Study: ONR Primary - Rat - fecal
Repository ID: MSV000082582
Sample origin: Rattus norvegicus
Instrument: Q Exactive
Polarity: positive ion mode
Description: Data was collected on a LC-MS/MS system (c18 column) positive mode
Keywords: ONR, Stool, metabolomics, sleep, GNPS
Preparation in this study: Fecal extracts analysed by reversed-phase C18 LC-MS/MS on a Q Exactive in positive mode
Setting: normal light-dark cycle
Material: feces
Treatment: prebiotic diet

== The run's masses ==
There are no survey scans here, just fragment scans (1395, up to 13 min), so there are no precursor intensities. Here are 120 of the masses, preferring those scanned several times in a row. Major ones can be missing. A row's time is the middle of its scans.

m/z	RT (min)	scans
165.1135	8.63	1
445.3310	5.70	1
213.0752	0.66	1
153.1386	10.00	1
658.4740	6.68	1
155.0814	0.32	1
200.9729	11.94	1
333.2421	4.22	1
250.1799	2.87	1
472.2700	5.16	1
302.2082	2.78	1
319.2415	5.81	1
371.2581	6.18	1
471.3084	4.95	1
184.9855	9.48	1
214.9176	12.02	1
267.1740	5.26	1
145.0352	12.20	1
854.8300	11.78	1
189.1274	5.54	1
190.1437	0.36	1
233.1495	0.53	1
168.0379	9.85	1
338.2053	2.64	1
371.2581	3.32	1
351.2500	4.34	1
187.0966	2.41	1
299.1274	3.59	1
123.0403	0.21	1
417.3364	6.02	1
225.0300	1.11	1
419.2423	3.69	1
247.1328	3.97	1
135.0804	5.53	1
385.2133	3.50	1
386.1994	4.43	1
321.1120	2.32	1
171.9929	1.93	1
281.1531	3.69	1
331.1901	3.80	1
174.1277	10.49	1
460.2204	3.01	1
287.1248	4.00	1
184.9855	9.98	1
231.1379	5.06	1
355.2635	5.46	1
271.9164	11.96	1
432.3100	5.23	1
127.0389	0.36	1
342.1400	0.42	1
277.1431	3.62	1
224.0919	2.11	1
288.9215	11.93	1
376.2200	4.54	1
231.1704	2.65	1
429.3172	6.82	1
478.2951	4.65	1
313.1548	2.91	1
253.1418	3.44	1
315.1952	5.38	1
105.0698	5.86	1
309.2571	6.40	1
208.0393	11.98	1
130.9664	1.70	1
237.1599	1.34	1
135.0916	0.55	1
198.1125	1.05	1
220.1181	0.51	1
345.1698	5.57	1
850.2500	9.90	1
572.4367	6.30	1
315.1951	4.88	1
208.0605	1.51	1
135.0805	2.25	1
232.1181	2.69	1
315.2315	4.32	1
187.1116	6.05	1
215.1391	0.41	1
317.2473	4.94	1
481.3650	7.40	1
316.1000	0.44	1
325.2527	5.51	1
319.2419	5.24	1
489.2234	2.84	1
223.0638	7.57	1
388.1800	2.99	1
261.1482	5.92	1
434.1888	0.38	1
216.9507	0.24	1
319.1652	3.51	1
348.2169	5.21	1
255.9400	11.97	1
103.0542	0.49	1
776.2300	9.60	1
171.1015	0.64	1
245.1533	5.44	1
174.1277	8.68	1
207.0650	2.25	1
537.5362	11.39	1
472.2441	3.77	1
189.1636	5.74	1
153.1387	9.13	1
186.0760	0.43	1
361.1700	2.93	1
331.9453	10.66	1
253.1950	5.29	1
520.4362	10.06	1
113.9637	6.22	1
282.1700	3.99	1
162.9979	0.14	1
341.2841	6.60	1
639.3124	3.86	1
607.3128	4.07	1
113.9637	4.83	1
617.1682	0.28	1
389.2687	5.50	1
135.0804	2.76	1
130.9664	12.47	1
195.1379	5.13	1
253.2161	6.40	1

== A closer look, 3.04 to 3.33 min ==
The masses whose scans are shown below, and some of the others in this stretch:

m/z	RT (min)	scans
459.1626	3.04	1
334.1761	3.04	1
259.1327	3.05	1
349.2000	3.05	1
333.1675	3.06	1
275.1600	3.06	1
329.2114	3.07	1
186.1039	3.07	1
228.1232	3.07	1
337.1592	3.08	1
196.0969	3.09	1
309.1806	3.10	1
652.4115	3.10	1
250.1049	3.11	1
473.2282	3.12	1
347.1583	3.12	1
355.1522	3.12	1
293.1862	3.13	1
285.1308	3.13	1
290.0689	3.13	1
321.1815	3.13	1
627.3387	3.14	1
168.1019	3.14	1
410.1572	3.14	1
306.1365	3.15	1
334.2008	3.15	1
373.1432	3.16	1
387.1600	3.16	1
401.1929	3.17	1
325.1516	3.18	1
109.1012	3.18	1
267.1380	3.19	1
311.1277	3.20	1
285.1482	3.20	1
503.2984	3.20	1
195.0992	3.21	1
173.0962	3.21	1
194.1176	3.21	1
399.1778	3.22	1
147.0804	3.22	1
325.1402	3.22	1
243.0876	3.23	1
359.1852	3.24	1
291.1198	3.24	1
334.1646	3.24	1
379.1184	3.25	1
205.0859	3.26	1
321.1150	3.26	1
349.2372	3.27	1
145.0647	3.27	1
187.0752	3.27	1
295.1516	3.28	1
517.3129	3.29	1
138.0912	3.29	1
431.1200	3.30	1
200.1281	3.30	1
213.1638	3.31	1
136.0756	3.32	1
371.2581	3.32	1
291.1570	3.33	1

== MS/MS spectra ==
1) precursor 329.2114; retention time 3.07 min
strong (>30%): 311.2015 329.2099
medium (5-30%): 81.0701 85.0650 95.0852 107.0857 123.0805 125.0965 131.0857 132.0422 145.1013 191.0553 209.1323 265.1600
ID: The ion is C21H29O3+. (p = 0.99). Class: Steroids and steroid derivatives.
Structure candidates for C21H28O3 [M+H]+, most likely first: CC(=O)C1CCC2C3CC(=O)C4CC(=O)CCC4(C)C3=CCC12C: 0.21; 11-Ketoprogesterone, CC(=O)C1CCC2C3CCC4=CC(=O)CCC4(C)C3C(=O)CC12C: 0.14; CC(=O)C1CCC2C3CCC45OC4C(=O)CCC5(C)C3=CCC12C: 0.08; CC(=O)C1CCC2C3C(O)=CC4=CC(=O)CCC4(C)C3CCC12C: 0.04; CC(=O)C1CCC2C3CC4OCC5(CCC(=O)C=C45)C3CCC12C: 0.04; something else: 0.49
Peak formulas, by exact mass: 329.2099 precursor; 311.2015 C21H27O2+ (H2O lost); 265.1600 C19H21O+; 209.1323 C16H17+; 145.1013 C11H13+; 131.0857 C10H11+; 125.0965 C8H13O+; 123.0805 C8H11O+; 107.0857 C8H11+; 95.0852 C7H11+; 85.0650 C5H9O+; 81.0701 C6H9+

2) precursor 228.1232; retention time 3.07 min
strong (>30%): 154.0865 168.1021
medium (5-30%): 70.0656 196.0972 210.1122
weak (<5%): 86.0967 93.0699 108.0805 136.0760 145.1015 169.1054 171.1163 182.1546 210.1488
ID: C11H18NO4+; most likely C11H17NO4 as [M+H]+. No structure assigned. (p = 0.89).
Peak formulas, by exact mass: 210.1122 C11H16NO3+ (H2O lost); 196.0972 C10H14NO3+ (CH4O lost); 168.1021 C9H14NO2+ (C2H4O2 lost); 154.0865 C8H12NO2+ (C3H6O2 lost); 86.0967 C5H12N+; 70.0656 C4H8N+

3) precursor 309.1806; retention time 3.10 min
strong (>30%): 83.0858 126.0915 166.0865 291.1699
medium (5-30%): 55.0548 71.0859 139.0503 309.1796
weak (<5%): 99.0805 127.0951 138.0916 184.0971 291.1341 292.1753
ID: Tentative composition C16H25N2O4+. Another ion of the same compound would help confirm this. (p = 0.59).
Peak formulas, by exact mass: 309.1796 precursor; 291.1699 C16H23N2O3+ (H2O lost); 166.0865 C9H12NO2+; 139.0503 C6H7N2O2+; 138.0916 C8H12NO+; 126.0915 C7H12NO+; 99.0805 C6H11O+; 83.0858 C6H11+; 71.0859 C5H11+; 55.0548 C4H7+

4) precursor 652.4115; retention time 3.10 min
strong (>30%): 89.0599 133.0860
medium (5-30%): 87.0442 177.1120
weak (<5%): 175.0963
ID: Tentative: HO-PEG14-OH (C28H58O15, [M+NH4]+), O(CCOCCOCCOCCOCCOCCOCCO)CCOCCOCCOCCOCCOCCOCCO, or a close isomer.
Peak formulas, by exact mass: 177.1120 C8H17O4+; 175.0963 C8H15O4+; 133.0860 C6H13O3+; 89.0599 C4H9O2+; 87.0442 C4H7O2+

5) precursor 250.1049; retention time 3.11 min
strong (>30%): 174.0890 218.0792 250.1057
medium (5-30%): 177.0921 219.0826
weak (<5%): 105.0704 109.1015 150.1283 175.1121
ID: Elutes with scan 2, and the two masses fit one molecule, C11H17NO4, as [M+H]+ there and [M+Na]+ here. That would make the ion C11H17NNaO4+.
Peak formulas, by exact mass: 250.1057 precursor; 218.0792 C10H13NNaO3+ (CH4O lost); 177.0921 C11H13O2+; 174.0890 C9H13NNaO+ (C2H4O3 lost)

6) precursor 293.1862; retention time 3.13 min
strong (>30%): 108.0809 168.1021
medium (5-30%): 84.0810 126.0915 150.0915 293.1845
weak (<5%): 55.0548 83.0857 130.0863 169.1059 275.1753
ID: The ion is C16H25N2O3+. (p = 0.98).
Peak formulas, by exact mass: 293.1845 precursor; 275.1753 C16H23N2O2+ (H2O lost); 168.1021 C9H14NO2+; 150.0915 C9H12NO+; 126.0915 C7H12NO+; 108.0809 C7H10N+; 84.0810 C5H10N+; 83.0857 C6H11+

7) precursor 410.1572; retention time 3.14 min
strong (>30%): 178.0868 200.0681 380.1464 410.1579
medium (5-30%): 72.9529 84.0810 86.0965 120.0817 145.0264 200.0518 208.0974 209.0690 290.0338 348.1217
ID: Tentative composition C21H25NNaO6+. Another ion of the same compound would help confirm this. (p = 0.57).
Peak formulas, by exact mass: 410.1579 precursor; 380.1464 C20H23NNaO5+ (CH2O lost); 348.1217 C19H19NNaO4+ (C2H6O2 lost); 209.0690 C10H11NO4+•; 208.0974 C11H14NO3+; 200.0681 C10H11NNaO2+; 178.0868 C10H12NO2+; 145.0264 C7H6NaO2+; 120.0817 C8H10N+; 86.0965 C5H12N+; 84.0810 C5H10N+

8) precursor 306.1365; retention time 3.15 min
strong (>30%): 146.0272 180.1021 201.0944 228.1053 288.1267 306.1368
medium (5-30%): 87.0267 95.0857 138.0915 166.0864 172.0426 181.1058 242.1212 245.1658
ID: C13H24NO5S+; most likely C13H23NO5S as [M+H]+. No structure assigned. (p = 0.95). Class: Carboxylic acids and derivatives.
Peak formulas, by exact mass: 306.1368 precursor; 288.1267 C13H22NO4S+ (H2O lost); 242.1212 C12H20NO2S+ (CH2O2 + H2O lost); 228.1053 C11H18NO2S+ (C2H6O3 lost); 201.0944 C10H17O2S+; 180.1021 C10H14NO2+; 172.0426 C7H10NO2S+; 166.0864 C9H12NO2+; 146.0272 C5H8NO2S+; 138.0915 C8H12NO+; 95.0857 C7H11+; 87.0267 C4H7S+

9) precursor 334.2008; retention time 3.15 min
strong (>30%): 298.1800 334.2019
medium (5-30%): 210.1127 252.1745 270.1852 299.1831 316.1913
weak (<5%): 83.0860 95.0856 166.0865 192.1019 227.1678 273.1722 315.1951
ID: C19H28NO4+; most likely C19H27NO4 as [M+H]+. No structure assigned. (p = 0.79).
Structure candidates for C19H27NO4 [M+H]+, most likely first: Drotebanol, COc1ccc2c(c1OC)C13CCN(C)C(C2)C1(O)CCC(O)C3: 0.31; something else: 0.69
Peak formulas, by exact mass: 334.2019 precursor; 316.1913 C19H26NO3+ (H2O lost); 298.1800 C19H24NO2+ (2 H2O lost); 270.1852 C18H24NO+ (CH2O2 + H2O lost); 252.1745 C18H22N+; 210.1127 C11H16NO3+

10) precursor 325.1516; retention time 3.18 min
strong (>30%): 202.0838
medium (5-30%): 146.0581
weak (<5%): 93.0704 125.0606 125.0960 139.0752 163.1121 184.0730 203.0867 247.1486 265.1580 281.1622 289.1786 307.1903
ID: Tentative composition C17H22N2NaO3+. (p = 0.74).
Peak formulas, by exact mass: 202.0838 C10H13NNaO2+; 146.0581 C7H9NNaO+

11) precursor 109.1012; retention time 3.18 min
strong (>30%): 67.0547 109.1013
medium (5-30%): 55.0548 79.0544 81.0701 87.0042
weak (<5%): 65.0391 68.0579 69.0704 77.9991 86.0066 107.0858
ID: The ion is C8H13+. Possibly formed in the source. (p = 1.00).
Peak formulas, by exact mass: 109.1013 precursor; 81.0701 C6H9+ (C2H4 lost); 79.0544 C6H7+ (C2H6 lost); 69.0704 C5H9+ (C3H4 lost); 67.0547 C5H7+ (C3H6 lost); 55.0548 C4H7+ (C4H6 lost)

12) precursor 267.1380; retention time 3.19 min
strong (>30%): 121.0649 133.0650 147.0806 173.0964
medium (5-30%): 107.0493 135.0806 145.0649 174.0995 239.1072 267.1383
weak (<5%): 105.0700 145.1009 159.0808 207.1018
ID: The ion is C18H19O2+. (p = 1.00).
Peak formulas, by exact mass: 267.1383 precursor; 239.1072 C16H15O2+ (C2H4 lost); 173.0964 C12H13O+ (C6H6O lost); 147.0806 C10H11O+; 145.0649 C10H9O+; 135.0806 C9H11O+; 133.0650 C9H9O+; 121.0649 C8H9O+; 107.0493 C7H7O+

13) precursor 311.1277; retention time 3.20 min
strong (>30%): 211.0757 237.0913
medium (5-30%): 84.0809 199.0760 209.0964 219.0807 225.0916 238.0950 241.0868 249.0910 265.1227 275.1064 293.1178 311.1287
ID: The ion is C19H19O4+. (p = 1.00).
Peak formulas, by exact mass: 311.1287 precursor; 293.1178 C19H17O3+ (H2O lost); 275.1064 C19H15O2+ (2 H2O lost); 265.1227 C18H17O2+ (CH2O2 lost); 249.0910 C17H13O2+ (C2H6O2 lost); 241.0868 C15H13O3+ (C4H6O lost); 237.0913 C16H13O2+ (C3H6O2 lost); 225.0916 C15H13O2+ (C4H6O2 lost); 219.0807 C16H11O+ (C3H8O3 lost); 211.0757 C14H11O2+; 209.0964 C15H13O+; 199.0760 C13H11O2+

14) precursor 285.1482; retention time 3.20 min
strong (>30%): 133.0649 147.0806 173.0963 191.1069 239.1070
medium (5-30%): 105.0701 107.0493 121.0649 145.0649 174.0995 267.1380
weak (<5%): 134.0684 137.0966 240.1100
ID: The ion is C18H21O3+. (p = 1.00).
Peak formulas, by exact mass: 267.1380 C18H19O2+ (H2O lost); 239.1070 C16H15O2+ (C2H6O lost); 191.1069 C12H15O2+ (C6H6O lost); 173.0963 C12H13O+; 147.0806 C10H11O+; 145.0649 C10H9O+; 137.0966 C9H13O+; 133.0649 C9H9O+; 121.0649 C8H9O+; 107.0493 C7H7O+; 105.0701 C8H9+

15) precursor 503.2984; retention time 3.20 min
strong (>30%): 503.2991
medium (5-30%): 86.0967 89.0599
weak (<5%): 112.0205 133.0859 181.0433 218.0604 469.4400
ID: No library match. No confident formula. Small ions: 133.0859 C6H13O3+, 89.0599 C4H9O2+, 86.0967 C5H12N+.

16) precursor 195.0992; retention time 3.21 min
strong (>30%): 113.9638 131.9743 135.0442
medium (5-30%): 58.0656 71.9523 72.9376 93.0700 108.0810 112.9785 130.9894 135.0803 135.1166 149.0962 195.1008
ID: Tentative composition C9H16NaO3+. Another ion of the same compound would help confirm this. Some main peaks are unassigned, so the spectrum may be mixed.

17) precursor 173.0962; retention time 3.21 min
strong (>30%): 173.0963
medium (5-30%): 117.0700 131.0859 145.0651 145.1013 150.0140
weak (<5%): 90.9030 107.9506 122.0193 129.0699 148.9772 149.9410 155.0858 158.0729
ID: The ion is C12H13O+. A better scan would help confirm this. (p = 0.97).
Peak formulas, by exact mass: 173.0963 precursor; 158.0729 C11H10O+•; 155.0858 C12H11+ (H2O lost); 145.1013 C11H13+ (CO lost); 145.0651 C10H9O+ (C2H4 lost); 131.0859 C10H11+ (C2H2O lost); 129.0699 C10H9+ (C2H4O lost); 117.0700 C9H9+ (C3H4O lost)

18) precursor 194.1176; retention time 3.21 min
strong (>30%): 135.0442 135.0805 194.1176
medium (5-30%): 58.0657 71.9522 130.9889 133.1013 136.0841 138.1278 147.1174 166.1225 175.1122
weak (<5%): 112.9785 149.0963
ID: The ion is C11H16NO2+. A better scan would help confirm this. (p = 0.97).
Peak formulas, by exact mass: 194.1176 precursor; 166.1225 C10H16NO+ (CO lost); 149.0963 C10H13O+ (CH3NO lost); 138.1278 C9H16N+ (C2O2 lost); 135.0805 C9H11O+ (C2H5NO lost); 135.0442 C8H7O2+ (C3H9N lost); 133.1013 C10H13+ (CH3NO2 lost); 58.0657 C3H8N+

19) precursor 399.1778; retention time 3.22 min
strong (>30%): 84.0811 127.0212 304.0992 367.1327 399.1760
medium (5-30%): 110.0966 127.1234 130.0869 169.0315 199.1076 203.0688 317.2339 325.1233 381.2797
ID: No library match. No confident formula. Small ions: 130.0869 C6H12NO2+, 127.1234 C7H15N2+, 110.0966 C7H12N+, 84.0811 C5H10N+.

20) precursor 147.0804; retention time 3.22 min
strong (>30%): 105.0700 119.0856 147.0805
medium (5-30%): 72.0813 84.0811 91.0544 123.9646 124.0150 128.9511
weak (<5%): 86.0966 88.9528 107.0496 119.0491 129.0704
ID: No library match. No confident formula. Neutral losses: CO to 119.0856, C2H2O to 105.0700. Small ions: 129.0704 C10H9+, 119.0856 C9H11+, 107.0496 C7H7O+, 105.0700 C8H9+, 91.0544 C7H7+, 86.0966 C5H12N+, 84.0811 C5H10N+, 72.0813 C4H10N+.

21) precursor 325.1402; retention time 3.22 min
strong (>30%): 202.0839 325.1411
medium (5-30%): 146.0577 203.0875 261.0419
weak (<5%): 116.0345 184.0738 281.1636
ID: Tentative composition C18H22NaO4+. Another ion of the same compound would help confirm this. Some main peaks are unassigned, so the spectrum may be mixed.

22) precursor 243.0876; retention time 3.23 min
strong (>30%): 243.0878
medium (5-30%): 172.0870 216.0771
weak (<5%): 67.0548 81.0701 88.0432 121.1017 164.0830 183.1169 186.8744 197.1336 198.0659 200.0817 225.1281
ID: lumichrome, Cc1cc2nc3[nH]c(=O)[nH]c(=O)c3nc2cc1C; C12H10N4O2, [M+H]+. No standard was run. (p = 0.91). Class: Pteridines and derivatives.
Structure candidates for C12H10N4O2 [M+H]+, most likely first: lumichrome, Cc1cc2nc3[nH]c(=O)[nH]c(=O)c3nc2cc1C: 0.91; something else: 0.09
Peak formulas, by exact mass: 243.0878 precursor; 216.0771 C11H10N3O2+ (HCN lost); 200.0817 C11H10N3O+ (HNCO lost); 198.0659 C11H8N3O+ (CH3NO lost); 172.0870 C10H10N3+ (C2HNO2 lost); 67.0548 C5H7+

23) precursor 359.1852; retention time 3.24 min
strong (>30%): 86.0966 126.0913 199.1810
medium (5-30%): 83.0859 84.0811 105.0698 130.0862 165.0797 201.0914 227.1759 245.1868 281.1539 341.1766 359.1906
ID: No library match. No confident formula. Small ions: 130.0862 C6H12NO2+, 126.0913 C7H12NO+, 105.0698 C8H9+, 86.0966 C5H12N+, 84.0811 C5H10N+, 83.0859 C6H11+.

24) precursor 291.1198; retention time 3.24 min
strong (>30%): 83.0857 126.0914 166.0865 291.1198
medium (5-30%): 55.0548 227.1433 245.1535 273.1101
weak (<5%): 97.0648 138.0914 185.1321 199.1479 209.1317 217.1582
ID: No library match. Formula candidates: C12H23N2O2S2+, score 0.19; C11H19N2O7+, score 0.09. Small ions: 126.0914 C7H12NO+, 83.0857 C6H11+, 55.0548 C4H7+.

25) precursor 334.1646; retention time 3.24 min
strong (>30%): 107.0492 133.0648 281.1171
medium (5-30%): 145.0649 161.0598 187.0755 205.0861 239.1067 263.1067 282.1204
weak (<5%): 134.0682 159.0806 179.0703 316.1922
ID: C18H24NO5+; most likely C18H20O5 as [M+NH4]+. No structure assigned. (p = 0.99).
Peak formulas, by exact mass: 281.1171 C18H17O3+ (2 H2O + NH3 lost); 263.1067 C18H15O2+; 239.1067 C16H15O2+; 205.0861 C12H13O3+; 187.0755 C12H11O2+; 161.0598 C10H9O2+; 145.0649 C10H9O+; 133.0648 C9H9O+; 107.0492 C7H7O+

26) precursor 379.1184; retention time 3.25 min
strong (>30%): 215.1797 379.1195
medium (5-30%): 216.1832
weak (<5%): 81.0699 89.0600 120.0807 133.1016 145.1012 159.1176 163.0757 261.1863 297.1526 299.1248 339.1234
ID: C17H24NaO6S+; most likely C17H24O6S as [M+Na]+. No structure assigned. Another ion of the same compound would help confirm this. (p = 0.83).
Peak formulas, by exact mass: 379.1195 precursor; 299.1248 C16H20NaO4+ (CH4O2S lost); 215.1797 C16H23+; 163.0757 C10H11O2+; 159.1176 C12H15+; 145.1012 C11H13+; 133.1016 C10H13+; 89.0600 C4H9O2+

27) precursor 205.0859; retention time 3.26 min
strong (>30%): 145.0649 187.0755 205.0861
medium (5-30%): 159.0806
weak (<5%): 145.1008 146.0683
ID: The ion is C12H13O3+. (p = 1.00).
Peak formulas, by exact mass: 205.0861 precursor; 187.0755 C12H11O2+ (H2O lost); 159.0806 C11H11O+ (CH2O2 lost); 145.0649 C10H9O+ (C2H4O2 lost)

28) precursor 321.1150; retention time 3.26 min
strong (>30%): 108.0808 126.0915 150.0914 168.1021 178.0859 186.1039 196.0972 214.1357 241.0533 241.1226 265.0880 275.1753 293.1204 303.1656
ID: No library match. No confident formula. Neutral losses: CO to 293.1204. Small ions: 108.0808 C7H10N+.

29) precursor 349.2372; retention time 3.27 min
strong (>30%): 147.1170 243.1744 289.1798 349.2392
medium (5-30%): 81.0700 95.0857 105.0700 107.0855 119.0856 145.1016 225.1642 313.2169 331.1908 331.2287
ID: The ion is C21H33O4+. (p = 1.00).
Peak formulas, by exact mass: 349.2392 precursor; 313.2169 C21H29O2+ (2 H2O lost); 289.1798 C18H25O3+ (C3H8O lost); 243.1744 C17H23O+; 147.1170 C11H15+; 145.1016 C11H13+; 119.0856 C9H11+; 107.0855 C8H11+; 105.0700 C8H9+; 95.0857 C7H11+; 81.0700 C6H9+

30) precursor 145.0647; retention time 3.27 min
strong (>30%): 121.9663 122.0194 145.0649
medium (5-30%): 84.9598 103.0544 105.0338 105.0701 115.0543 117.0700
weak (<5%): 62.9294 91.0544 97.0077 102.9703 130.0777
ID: The ion is C10H9O+.

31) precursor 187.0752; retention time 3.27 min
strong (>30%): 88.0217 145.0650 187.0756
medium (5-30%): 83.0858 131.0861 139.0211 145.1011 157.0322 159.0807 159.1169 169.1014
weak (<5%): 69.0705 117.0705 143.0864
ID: Tentative composition C12H11O2+.

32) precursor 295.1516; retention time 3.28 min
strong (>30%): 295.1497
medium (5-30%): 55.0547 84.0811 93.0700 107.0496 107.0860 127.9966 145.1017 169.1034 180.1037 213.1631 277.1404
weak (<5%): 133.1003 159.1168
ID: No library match. No confident formula. Neutral losses: H2O to 277.1404. Small ions: 159.1168 C12H15+, 145.1017 C11H13+, 107.0860 C8H11+, 93.0700 C7H9+, 84.0811 C5H10N+, 55.0547 C4H7+.

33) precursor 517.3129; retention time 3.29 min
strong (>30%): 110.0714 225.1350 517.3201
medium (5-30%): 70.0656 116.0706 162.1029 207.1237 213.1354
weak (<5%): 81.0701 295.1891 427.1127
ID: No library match. Formula candidates: C26H41N6O5+, score 0.10. Small ions: 162.1029 C9H12N3+, 116.0706 C5H10NO2+, 110.0714 C5H8N3+, 70.0656 C4H8N+.

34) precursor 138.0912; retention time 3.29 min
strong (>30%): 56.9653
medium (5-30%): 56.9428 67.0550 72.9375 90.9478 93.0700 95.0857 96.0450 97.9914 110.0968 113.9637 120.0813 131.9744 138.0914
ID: The ion is C8H12NO+. Some main peaks are unassigned, so the spectrum may be mixed.

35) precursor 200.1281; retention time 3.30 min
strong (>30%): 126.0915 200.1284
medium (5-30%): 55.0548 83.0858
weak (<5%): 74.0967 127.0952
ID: The ion is C10H18NO3+. (p = 1.00).
Peak formulas, by exact mass: 200.1284 precursor; 126.0915 C7H12NO+ (C3H6O2 lost); 83.0858 C6H11+; 55.0548 C4H7+

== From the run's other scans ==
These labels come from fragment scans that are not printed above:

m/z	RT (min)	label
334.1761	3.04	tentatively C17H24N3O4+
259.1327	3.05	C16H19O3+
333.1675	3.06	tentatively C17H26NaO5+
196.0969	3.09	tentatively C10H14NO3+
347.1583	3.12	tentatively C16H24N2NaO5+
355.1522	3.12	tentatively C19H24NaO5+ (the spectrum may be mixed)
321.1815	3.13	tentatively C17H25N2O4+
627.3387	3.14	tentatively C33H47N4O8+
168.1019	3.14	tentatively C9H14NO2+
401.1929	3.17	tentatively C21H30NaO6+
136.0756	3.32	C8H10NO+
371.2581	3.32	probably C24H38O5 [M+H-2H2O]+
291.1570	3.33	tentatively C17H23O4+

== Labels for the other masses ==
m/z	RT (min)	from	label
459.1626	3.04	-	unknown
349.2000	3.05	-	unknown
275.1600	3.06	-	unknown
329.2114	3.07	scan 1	C21H29O3+
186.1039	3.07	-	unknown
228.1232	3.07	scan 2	probably C11H17NO4 [M+H]+
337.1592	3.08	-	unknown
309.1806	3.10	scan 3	tentatively C16H25N2O4+
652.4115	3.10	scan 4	tentatively HO-PEG14-OH or an isomer, C28H58O15 [M+NH4]+, usually a lab contaminant
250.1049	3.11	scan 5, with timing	probably [M+Na]+ of the molecule that gives 228.1232 (C11H17NO4)
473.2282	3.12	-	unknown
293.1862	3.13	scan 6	C16H25N2O3+
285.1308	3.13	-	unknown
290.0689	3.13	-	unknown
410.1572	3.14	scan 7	tentatively C21H25NNaO6+
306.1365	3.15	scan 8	probably C13H23NO5S [M+H]+
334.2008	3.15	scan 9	probably C19H27NO4 [M+H]+
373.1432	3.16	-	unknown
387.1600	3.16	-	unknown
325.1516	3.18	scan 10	tentatively C17H22N2NaO3+
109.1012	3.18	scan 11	C8H13+
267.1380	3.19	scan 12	C18H19O2+
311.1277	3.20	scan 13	C19H19O4+
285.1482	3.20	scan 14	C18H21O3+
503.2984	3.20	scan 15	unknown
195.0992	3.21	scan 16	tentatively C9H16NaO3+ (the spectrum may be mixed)
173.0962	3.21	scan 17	probably C12H13O+
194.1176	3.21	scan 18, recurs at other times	probably C11H16NO2+ (perhaps background, or a peak's tail)
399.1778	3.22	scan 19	unknown
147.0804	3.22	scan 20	unknown
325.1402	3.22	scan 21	tentatively C18H22NaO4+ (the spectrum may be mixed)
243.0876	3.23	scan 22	lumichrome, C12H10N4O2 [M+H]+
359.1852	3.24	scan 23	unknown
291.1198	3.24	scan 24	unknown
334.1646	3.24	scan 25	probably C18H20O5 [M+NH4]+
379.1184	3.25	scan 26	probably C17H24O6S [M+Na]+
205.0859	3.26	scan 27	C12H13O3+
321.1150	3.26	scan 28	unknown
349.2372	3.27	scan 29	C21H33O4+
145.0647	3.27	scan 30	probably C10H9O+
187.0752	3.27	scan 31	tentatively C12H11O2+
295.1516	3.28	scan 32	unknown
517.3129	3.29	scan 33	unknown
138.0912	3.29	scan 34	probably C8H12NO+ (the spectrum may be mixed)
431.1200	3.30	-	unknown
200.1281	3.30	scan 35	C10H18NO3+
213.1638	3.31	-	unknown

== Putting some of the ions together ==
- At 3.07 min, 2 masses probably come from one molecule, C11H17NO4: 228.1232 [M+H]+ and 250.1049 [M+Na]+.